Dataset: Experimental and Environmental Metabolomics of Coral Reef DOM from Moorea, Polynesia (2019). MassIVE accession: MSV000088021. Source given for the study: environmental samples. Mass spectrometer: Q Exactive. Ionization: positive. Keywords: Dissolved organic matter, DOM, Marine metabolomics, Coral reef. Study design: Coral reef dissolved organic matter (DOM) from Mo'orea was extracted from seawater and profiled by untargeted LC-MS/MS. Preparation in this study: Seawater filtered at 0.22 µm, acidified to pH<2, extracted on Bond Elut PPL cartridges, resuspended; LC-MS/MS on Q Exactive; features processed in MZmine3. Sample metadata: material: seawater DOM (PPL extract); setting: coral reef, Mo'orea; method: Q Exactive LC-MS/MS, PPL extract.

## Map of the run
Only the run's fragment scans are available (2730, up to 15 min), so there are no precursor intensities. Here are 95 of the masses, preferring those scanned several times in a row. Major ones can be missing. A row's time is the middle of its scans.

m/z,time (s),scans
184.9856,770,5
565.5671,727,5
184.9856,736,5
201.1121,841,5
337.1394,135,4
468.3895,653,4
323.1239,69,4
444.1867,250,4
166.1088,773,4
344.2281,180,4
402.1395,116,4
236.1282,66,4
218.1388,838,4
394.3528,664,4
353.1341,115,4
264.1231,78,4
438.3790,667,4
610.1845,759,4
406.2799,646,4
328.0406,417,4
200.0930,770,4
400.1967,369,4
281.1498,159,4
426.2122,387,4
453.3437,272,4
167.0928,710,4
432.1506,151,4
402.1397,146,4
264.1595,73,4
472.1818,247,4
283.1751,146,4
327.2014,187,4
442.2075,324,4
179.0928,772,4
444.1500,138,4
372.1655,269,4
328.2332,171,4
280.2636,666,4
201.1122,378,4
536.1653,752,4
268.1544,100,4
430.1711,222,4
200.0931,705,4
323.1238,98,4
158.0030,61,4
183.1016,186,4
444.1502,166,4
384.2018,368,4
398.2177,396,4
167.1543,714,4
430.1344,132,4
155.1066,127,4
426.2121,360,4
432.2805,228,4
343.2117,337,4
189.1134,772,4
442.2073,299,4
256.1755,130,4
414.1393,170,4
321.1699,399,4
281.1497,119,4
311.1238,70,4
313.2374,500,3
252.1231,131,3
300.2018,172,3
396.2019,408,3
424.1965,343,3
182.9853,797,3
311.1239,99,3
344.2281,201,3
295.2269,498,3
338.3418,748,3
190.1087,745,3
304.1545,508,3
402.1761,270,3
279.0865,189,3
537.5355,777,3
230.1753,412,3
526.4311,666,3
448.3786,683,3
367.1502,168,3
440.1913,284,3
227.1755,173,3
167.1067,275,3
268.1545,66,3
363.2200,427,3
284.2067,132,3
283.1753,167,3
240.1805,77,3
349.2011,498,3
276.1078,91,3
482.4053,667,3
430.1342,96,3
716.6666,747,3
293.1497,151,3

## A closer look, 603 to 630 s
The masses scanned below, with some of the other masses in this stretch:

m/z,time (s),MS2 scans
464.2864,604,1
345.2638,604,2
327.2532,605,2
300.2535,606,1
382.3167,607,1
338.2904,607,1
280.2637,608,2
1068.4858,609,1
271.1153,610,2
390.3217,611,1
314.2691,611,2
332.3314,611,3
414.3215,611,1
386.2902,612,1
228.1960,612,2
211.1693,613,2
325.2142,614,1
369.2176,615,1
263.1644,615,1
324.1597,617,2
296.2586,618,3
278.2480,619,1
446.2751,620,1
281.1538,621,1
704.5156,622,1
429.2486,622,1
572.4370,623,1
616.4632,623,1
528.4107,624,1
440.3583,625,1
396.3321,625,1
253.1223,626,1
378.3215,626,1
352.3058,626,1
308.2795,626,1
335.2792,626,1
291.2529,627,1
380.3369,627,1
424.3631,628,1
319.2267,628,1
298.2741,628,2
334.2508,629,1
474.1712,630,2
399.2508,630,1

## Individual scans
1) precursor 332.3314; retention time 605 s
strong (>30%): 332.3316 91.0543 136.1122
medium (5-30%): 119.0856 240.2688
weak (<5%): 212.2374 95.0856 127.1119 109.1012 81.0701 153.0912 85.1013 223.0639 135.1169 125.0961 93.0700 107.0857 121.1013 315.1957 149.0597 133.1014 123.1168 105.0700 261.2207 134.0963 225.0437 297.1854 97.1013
Composition C23H42N+; not identified further. Confidence 1.00.
Peak formulas, by exact mass: 332.3316 = C23H42N+ (precursor); 240.2688 = C16H34N+; 212.2374 = C14H30N+; 136.1122 = C9H14N+; 135.1169 = C10H15+; 119.0856 = C9H11+; 109.1012 = C8H13+; 107.0857 = C8H11+; 95.0856 = C7H11+; 93.0700 = C7H9+; 91.0543 = C7H7+; 85.1013 = C6H13+; 81.0701 = C6H9+

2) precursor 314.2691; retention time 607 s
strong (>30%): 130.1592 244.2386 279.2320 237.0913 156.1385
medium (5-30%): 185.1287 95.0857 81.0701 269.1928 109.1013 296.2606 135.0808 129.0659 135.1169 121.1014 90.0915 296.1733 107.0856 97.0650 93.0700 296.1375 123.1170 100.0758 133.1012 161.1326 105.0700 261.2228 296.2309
Composition C18H36NO3+; not identified further. Confidence 1.00.
Peak formulas, by exact mass: 279.2320 = C18H31O2+; 161.1326 = C12H17+; 156.1385 = C9H18NO+; 135.1169 = C10H15+; 135.0808 = C9H11O+; 133.1012 = C10H13+; 123.1170 = C9H15+; 121.1014 = C9H13+; 109.1013 = C8H13+; 107.0856 = C8H11+; 105.0700 = C8H9+; 97.0650 = C6H9O+; 95.0857 = C7H11+; 93.0700 = C7H9+; 81.0701 = C6H9+

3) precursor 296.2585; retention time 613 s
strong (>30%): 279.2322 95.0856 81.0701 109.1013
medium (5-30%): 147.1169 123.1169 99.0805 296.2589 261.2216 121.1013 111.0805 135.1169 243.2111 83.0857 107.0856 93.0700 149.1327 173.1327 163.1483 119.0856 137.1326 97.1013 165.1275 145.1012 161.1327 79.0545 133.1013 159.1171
Composition C18H34NO2+; not identified further. Confidence 1.00.
Peak formulas, by exact mass: 296.2589 = C18H34NO2+ (precursor); 279.2322 = C18H31O2+; 261.2216 = C18H29O+; 243.2111 = C18H27+; 165.1275 = C11H17O+; 163.1483 = C12H19+; 161.1327 = C12H17+; 159.1171 = C12H15+; 149.1327 = C11H17+; 147.1169 = C11H15+; 145.1012 = C11H13+; 137.1326 = C10H17+; 135.1169 = C10H15+; 133.1013 = C10H13+; 123.1169 = C9H15+; 121.1013 = C9H13+; 119.0856 = C9H11+; 111.0805 = C7H11O+; 109.1013 = C8H13+; 107.0856 = C8H11+; 99.0805 = C6H11O+; 97.1013 = C7H13+; 95.0856 = C7H11+; 93.0700 = C7H9+; 83.0857 = C6H11+; 81.0701 = C6H9+; 79.0545 = C6H7+

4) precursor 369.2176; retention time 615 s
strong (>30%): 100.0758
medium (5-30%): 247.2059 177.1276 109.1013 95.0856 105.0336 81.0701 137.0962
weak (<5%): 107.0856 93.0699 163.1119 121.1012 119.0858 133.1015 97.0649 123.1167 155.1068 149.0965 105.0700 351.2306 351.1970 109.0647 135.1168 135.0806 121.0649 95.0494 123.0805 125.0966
Tentative composition C22H29N2O3+. Confidence 0.57.
Peak formulas, by exact mass: 177.1276 = C12H17O+; 163.1119 = C11H15O+; 137.0962 = C9H13O+; 121.1012 = C9H13+; 109.1013 = C8H13+; 107.0856 = C8H11+; 105.0336 = C7H5O+; 100.0758 = C5H10NO+; 95.0856 = C7H11+; 93.0699 = C7H9+; 81.0701 = C6H9+

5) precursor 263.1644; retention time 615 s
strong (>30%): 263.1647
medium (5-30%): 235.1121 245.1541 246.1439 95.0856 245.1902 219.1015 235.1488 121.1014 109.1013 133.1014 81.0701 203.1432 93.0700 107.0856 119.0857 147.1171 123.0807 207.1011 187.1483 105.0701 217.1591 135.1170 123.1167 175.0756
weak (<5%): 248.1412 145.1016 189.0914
Tentative composition C16H23O3+. Confidence 0.84.
Peak formulas, by exact mass: 263.1647 = C16H23O3+ (precursor); 248.1412 = C15H20O3+•; 245.1541 = C16H21O2+; 219.1015 = C13H15O3+; 217.1591 = C15H21O+; 207.1011 = C12H15O3+; 203.1432 = C14H19O+; 189.0914 = C12H13O2+; 187.1483 = C14H19+; 175.0756 = C11H11O2+; 147.1171 = C11H15+; 145.1016 = C11H13+; 135.1170 = C10H15+; 133.1014 = C10H13+; 123.1167 = C9H15+; 123.0807 = C8H11O+; 121.1014 = C9H13+; 119.0857 = C9H11+; 109.1013 = C8H13+; 107.0856 = C8H11+; 105.0701 = C8H9+; 95.0856 = C7H11+; 93.0700 = C7H9+; 81.0701 = C6H9+

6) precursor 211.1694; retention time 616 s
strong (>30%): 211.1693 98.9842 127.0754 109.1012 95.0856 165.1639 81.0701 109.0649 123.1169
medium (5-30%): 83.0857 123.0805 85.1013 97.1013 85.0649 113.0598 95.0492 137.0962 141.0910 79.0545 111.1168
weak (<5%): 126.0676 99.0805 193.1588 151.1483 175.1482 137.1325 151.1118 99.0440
Composition C13H23O2+; not identified further. Confidence 1.00.
Peak formulas, by exact mass: 211.1693 = C13H23O2+ (precursor); 193.1588 = C13H21O+; 175.1482 = C13H19+; 165.1639 = C12H21+; 151.1483 = C11H19+; 141.0910 = C8H13O2+; 137.1325 = C10H17+; 137.0962 = C9H13O+; 127.0754 = C7H11O2+; 123.1169 = C9H15+; 123.0805 = C8H11O+; 113.0598 = C6H9O2+; 111.1168 = C8H15+; 109.1012 = C8H13+; 109.0649 = C7H9O+; 99.0805 = C6H11O+; 97.1013 = C7H13+; 95.0856 = C7H11+; 95.0492 = C6H7O+; 85.1013 = C6H13+; 85.0649 = C5H9O+; 83.0857 = C6H11+; 81.0701 = C6H9+; 79.0545 = C6H7+

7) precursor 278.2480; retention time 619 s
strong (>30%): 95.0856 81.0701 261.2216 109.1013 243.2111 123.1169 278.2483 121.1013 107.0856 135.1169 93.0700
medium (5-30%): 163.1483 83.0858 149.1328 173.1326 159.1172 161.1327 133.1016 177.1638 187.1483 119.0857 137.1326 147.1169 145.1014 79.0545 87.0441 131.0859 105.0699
Composition C18H32NO+; not identified further. Confidence 0.96.
Peak formulas, by exact mass: 278.2483 = C18H32NO+ (precursor); 261.2216 = C18H29O+; 243.2111 = C18H27+; 177.1638 = C13H21+; 163.1483 = C12H19+; 161.1327 = C12H17+; 149.1328 = C11H17+; 147.1169 = C11H15+; 145.1014 = C11H13+; 137.1326 = C10H17+; 135.1169 = C10H15+; 133.1016 = C10H13+; 131.0859 = C10H11+; 123.1169 = C9H15+; 121.1013 = C9H13+; 119.0857 = C9H11+; 109.1013 = C8H13+; 107.0856 = C8H11+; 105.0699 = C8H9+; 95.0856 = C7H11+; 93.0700 = C7H9+; 83.0858 = C6H11+; 81.0701 = C6H9+; 79.0545 = C6H7+

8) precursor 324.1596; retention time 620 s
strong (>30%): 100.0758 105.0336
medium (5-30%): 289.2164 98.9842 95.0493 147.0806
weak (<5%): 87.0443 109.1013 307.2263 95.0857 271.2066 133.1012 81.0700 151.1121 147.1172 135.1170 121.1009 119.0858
Tentative composition C20H22NO3+. Confidence 0.72.
Peak formulas, by exact mass: 147.0806 = C10H11O+; 105.0336 = C7H5O+; 100.0758 = C5H10NO+; 95.0493 = C6H7O+

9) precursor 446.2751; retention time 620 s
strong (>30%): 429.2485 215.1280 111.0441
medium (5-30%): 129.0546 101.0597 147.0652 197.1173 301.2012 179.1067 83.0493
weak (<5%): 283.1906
Composition C22H40NO8+; not identified further. Confidence 1.00.
Peak formulas, by exact mass: 429.2485 = C22H37O8+; 301.2012 = C16H29O5+; 283.1906 = C16H27O4+; 215.1280 = C11H19O4+; 197.1173 = C11H17O3+; 179.1067 = C11H15O2+; 147.0652 = C6H11O4+; 129.0546 = C6H9O3+; 111.0441 = C6H7O2+; 101.0597 = C5H9O2+; 83.0493 = C5H7O+

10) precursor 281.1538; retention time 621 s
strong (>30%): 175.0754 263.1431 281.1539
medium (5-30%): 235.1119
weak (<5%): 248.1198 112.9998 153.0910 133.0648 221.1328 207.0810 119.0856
Likely formula C19H20O2 ([M+H]+, ion C19H21O2+). Confidence 0.84.
Peak formulas, by exact mass: 281.1539 = C19H21O2+ (precursor); 263.1431 = C19H19O+; 235.1119 = C17H15O+; 175.0754 = C11H11O2+

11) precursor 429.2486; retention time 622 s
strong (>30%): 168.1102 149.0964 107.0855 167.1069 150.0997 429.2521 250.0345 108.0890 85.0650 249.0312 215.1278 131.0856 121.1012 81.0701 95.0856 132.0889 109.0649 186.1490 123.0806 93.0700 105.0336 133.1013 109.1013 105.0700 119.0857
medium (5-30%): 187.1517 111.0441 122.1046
Possibly a dimer of the ion at 215.1278. By mass alone: 167.1069 C10H15O2+, 149.0964 C10H13O+, 133.1013 C10H13+, 131.0856 C10H11+, 123.0806 C8H11O+, 121.1012 C9H13+, 119.0857 C9H11+, 111.0441 C6H7O2+, 109.1013 C8H13+, 109.0649 C7H9O+, 107.0855 C8H11+, 105.0700 C8H9+, 95.0856 C7H11+, 93.0700 C7H9+, 85.0650 C5H9O+, 81.0701 C6H9+. No confident formula. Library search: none.

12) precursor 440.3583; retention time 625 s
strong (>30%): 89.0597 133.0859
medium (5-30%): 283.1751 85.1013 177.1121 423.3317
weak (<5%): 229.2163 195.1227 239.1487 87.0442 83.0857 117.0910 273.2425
Likely formula C22H46O7 ([M+NH4]+, ion C22H50NO7+). Confidence 1.00.
Chance of each structure for C22H46O7 [M+NH4]+: CCCCCCCCCCOCCOCCOCCOCCOCCOCCO: 0.45; CC(C)CCCCCCCOCCOCCOCCOCCOCCOCCO: 0.06; not listed: 0.49
Peak formulas, by exact mass: 423.3317 = C22H47O7+; 283.1751 = C12H27O7+; 229.2163 = C14H29O2+; 177.1121 = C8H17O4+; 133.0859 = C6H13O3+; 89.0597 = C4H9O2+; 85.1013 = C6H13+

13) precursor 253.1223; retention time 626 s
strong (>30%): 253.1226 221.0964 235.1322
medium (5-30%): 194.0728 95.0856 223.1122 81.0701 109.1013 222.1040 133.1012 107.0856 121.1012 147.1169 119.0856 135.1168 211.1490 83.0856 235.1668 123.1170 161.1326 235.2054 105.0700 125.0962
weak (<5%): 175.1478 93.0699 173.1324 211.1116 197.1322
Composition C17H17O2+; not identified further. Confidence 0.91.
Peak formulas, by exact mass: 253.1226 = C17H17O2+ (precursor); 223.1122 = C16H15O+; 222.1040 = C16H14O+•; 221.0964 = C16H13O+; 211.1116 = C15H15O+; 197.1322 = C15H17+; 194.0728 = C14H10O+•; 133.1012 = C10H13+; 121.1012 = C9H13+; 119.0856 = C9H11+; 107.0856 = C8H11+; 105.0700 = C8H9+; 95.0856 = C7H11+; 93.0699 = C7H9+; 83.0856 = C6H11+; 81.0701 = C6H9+

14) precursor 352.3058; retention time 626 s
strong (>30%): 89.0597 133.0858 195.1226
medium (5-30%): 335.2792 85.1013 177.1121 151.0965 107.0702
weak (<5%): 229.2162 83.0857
Likely formula C18H38O5 ([M+NH4]+, ion C18H42NO5+). Confidence 0.99.
Chance of each structure for C18H38O5 [M+NH4]+: 2-[2-[2-(2-decoxyethoxy)ethoxy]ethoxy]ethanol, CCCCCCCCCCOCCOCCOCCOCCO: 0.37; 2-[2-[2-[2-(8-methylnonoxy)ethoxy]ethoxy]ethoxy]ethanol, CC(C)CCCCCCCOCCOCCOCCOCCO: 0.05; not listed: 0.58
Peak formulas, by exact mass: 335.2792 = C18H39O5+; 195.1226 = C8H19O5+; 151.0965 = C6H15O4+; 107.0702 = C4H11O3+; 85.1013 = C6H13+

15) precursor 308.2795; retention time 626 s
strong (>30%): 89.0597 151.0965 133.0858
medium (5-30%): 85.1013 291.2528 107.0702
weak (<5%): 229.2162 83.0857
Tentatively 2-[2-(2-decoxyethoxy)ethoxy]ethanol, CCCCCCCCCCOCCOCCOCCO or a related isomer (C16H34O4, [M+NH4]+). Confidence 0.56.
Peak formulas, by exact mass: 291.2528 = C16H35O4+; 151.0965 = C6H15O4+; 107.0702 = C4H11O3+; 85.1013 = C6H13+

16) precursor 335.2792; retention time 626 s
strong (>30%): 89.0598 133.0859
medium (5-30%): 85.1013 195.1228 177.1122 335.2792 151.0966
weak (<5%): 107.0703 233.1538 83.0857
Appears at about the same time as scan 14, and together they fit one molecule, C18H38O5, as [M+NH4]+ there and [M+H]+ here. So this ion is probably C18H39O5+.
Peak formulas, by exact mass: 335.2792 = C18H39O5+ (precursor); 195.1228 = C8H19O5+; 151.0966 = C6H15O4+; 107.0703 = C4H11O3+; 85.1013 = C6H13+

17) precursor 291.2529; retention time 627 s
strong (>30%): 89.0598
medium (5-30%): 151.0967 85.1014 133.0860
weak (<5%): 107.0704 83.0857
Comes out with scan 15, and the two masses fit one molecule, C16H34O4, as [M+NH4]+ there and [M+H]+ here. That would make the ion C16H35O4+.
Peak formulas, by exact mass: 151.0967 = C6H15O4+; 85.1014 = C6H13+

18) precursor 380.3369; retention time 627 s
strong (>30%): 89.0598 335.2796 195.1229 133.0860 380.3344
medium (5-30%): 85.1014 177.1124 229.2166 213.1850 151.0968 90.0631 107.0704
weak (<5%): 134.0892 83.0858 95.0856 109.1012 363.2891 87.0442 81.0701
[M+NH4]+ of C20H42O5: 3,6,9,12-Tetraoxatetracosan-1-ol, CCCCCCCCCCCCOCCOCCOCCOCCO, or an isomer much like it. Confidence 0.90. Class: Organooxygen compounds.
Chance of each structure for C20H42O5 [M+NH4]+: 3,6,9,12-Tetraoxatetracosan-1-ol, CCCCCCCCCCCCOCCOCCOCCOCCO: 0.28; not listed: 0.72
Peak formulas, by exact mass: 380.3344 = C20H46NO5+ (precursor); 335.2796 = C18H39O5+; 195.1229 = C8H19O5+; 151.0968 = C6H15O4+; 107.0704 = C4H11O3+; 85.1014 = C6H13+

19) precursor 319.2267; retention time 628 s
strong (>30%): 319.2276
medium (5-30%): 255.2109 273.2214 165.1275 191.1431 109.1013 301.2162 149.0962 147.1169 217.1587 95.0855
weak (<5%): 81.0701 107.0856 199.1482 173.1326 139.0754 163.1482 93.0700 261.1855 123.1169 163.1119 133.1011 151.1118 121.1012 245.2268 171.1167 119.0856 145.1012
Composition C20H31O3+; not identified further. Confidence 1.00.
Peak formulas, by exact mass: 319.2276 = C20H31O3+ (precursor); 301.2162 = C20H29O2+; 273.2214 = C19H29O+; 261.1855 = C17H25O2+; 255.2109 = C19H27+; 245.2268 = C18H29+; 217.1587 = C15H21O+; 199.1482 = C15H19+; 191.1431 = C13H19O+; 173.1326 = C13H17+; 171.1167 = C13H15+; 165.1275 = C11H17O+; 163.1482 = C12H19+; 163.1119 = C11H15O+; 151.1118 = C10H15O+; 149.0962 = C10H13O+; 147.1169 = C11H15+; 145.1012 = C11H13+; 139.0754 = C8H11O2+; 133.1011 = C10H13+; 123.1169 = C9H15+; 121.1012 = C9H13+; 119.0856 = C9H11+; 109.1013 = C8H13+; 107.0856 = C8H11+; 95.0855 = C7H11+; 93.0700 = C7H9+; 81.0701 = C6H9+

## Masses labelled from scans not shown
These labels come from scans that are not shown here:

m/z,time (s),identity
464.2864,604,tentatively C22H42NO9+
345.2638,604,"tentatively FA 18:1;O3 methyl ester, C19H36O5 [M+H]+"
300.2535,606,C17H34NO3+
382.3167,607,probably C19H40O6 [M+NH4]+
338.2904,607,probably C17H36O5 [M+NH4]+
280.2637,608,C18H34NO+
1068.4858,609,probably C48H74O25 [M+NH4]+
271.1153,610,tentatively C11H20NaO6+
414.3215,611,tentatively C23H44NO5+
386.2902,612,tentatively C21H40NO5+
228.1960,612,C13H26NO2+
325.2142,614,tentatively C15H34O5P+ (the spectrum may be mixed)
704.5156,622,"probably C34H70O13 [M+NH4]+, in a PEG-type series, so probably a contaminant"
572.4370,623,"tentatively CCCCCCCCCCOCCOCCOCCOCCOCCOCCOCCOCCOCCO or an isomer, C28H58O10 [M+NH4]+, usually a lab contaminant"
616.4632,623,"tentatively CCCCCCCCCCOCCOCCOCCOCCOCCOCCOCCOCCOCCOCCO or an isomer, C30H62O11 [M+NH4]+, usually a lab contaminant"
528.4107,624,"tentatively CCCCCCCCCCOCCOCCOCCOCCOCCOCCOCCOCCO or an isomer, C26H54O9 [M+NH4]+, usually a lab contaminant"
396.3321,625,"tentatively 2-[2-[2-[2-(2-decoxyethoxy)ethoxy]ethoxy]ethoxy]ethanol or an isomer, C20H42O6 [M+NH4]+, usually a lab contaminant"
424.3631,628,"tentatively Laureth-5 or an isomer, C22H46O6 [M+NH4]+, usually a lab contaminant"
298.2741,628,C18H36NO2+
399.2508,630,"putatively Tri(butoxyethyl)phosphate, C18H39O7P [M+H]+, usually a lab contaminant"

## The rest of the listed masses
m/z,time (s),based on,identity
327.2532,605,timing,probably [M+H-H2O]+ of the molecule that gives 345.2638 (tentatively FA 18:1;O3 methyl ester)
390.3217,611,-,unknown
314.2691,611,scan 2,C18H36NO3+
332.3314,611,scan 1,C23H42N+
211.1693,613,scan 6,C13H23O2+
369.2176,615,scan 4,tentatively C22H29N2O3+
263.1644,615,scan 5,tentatively C16H23O3+
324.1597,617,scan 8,tentatively C20H22NO3+
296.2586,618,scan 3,C18H34NO2+
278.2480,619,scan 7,C18H32NO+
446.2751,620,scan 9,C22H40NO8+
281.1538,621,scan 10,probably C19H20O2 [M+H]+
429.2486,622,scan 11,unknown
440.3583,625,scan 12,"probably C22H46O7 [M+NH4]+, in a PEG-type series, so probably a contaminant"
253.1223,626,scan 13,C17H17O2+
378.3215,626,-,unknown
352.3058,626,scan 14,"probably C18H38O5 [M+NH4]+, in a PEG-type series, so probably a contaminant"
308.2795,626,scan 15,"tentatively 2-[2-(2-decoxyethoxy)ethoxy]ethanol or an isomer, C16H34O4 [M+NH4]+, usually a lab contaminant"
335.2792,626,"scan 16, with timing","probably [M+H]+ of the molecule that gives 352.3058 (C18H38O5), in a PEG-type series, so probably a contaminant"
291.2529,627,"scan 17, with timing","probably [M+H]+ of the molecule that gives 308.2795 (tentatively 2-[2-(2-decoxyethoxy)ethoxy]ethanol or an isomer), usually a lab contaminant"
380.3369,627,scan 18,"3,6,9,12-Tetraoxatetracosan-1-ol or an isomer, C20H42O5 [M+NH4]+, usually a lab contaminant"
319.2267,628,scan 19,C20H31O3+
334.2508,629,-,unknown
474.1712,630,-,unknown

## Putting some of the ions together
- At 604 s, 2 masses probably come from one molecule, tentatively FA 18:1;O3 methyl ester (C19H36O5): 345.2638 [M+H]+ and 327.2532 [M+H-H2O]+.
- At 626 s, 2 masses probably come from one molecule, C18H38O5, in a PEG-type series, so probably a contaminant: 352.3058 [M+NH4]+ and 335.2792 [M+H]+.
- At 626 s, 2 masses probably come from one molecule, tentatively 2-[2-(2-decoxyethoxy)ethoxy]ethanol or an isomer (C16H34O4), usually a lab contaminant: 308.2795 [M+NH4]+ and 291.2529 [M+H]+.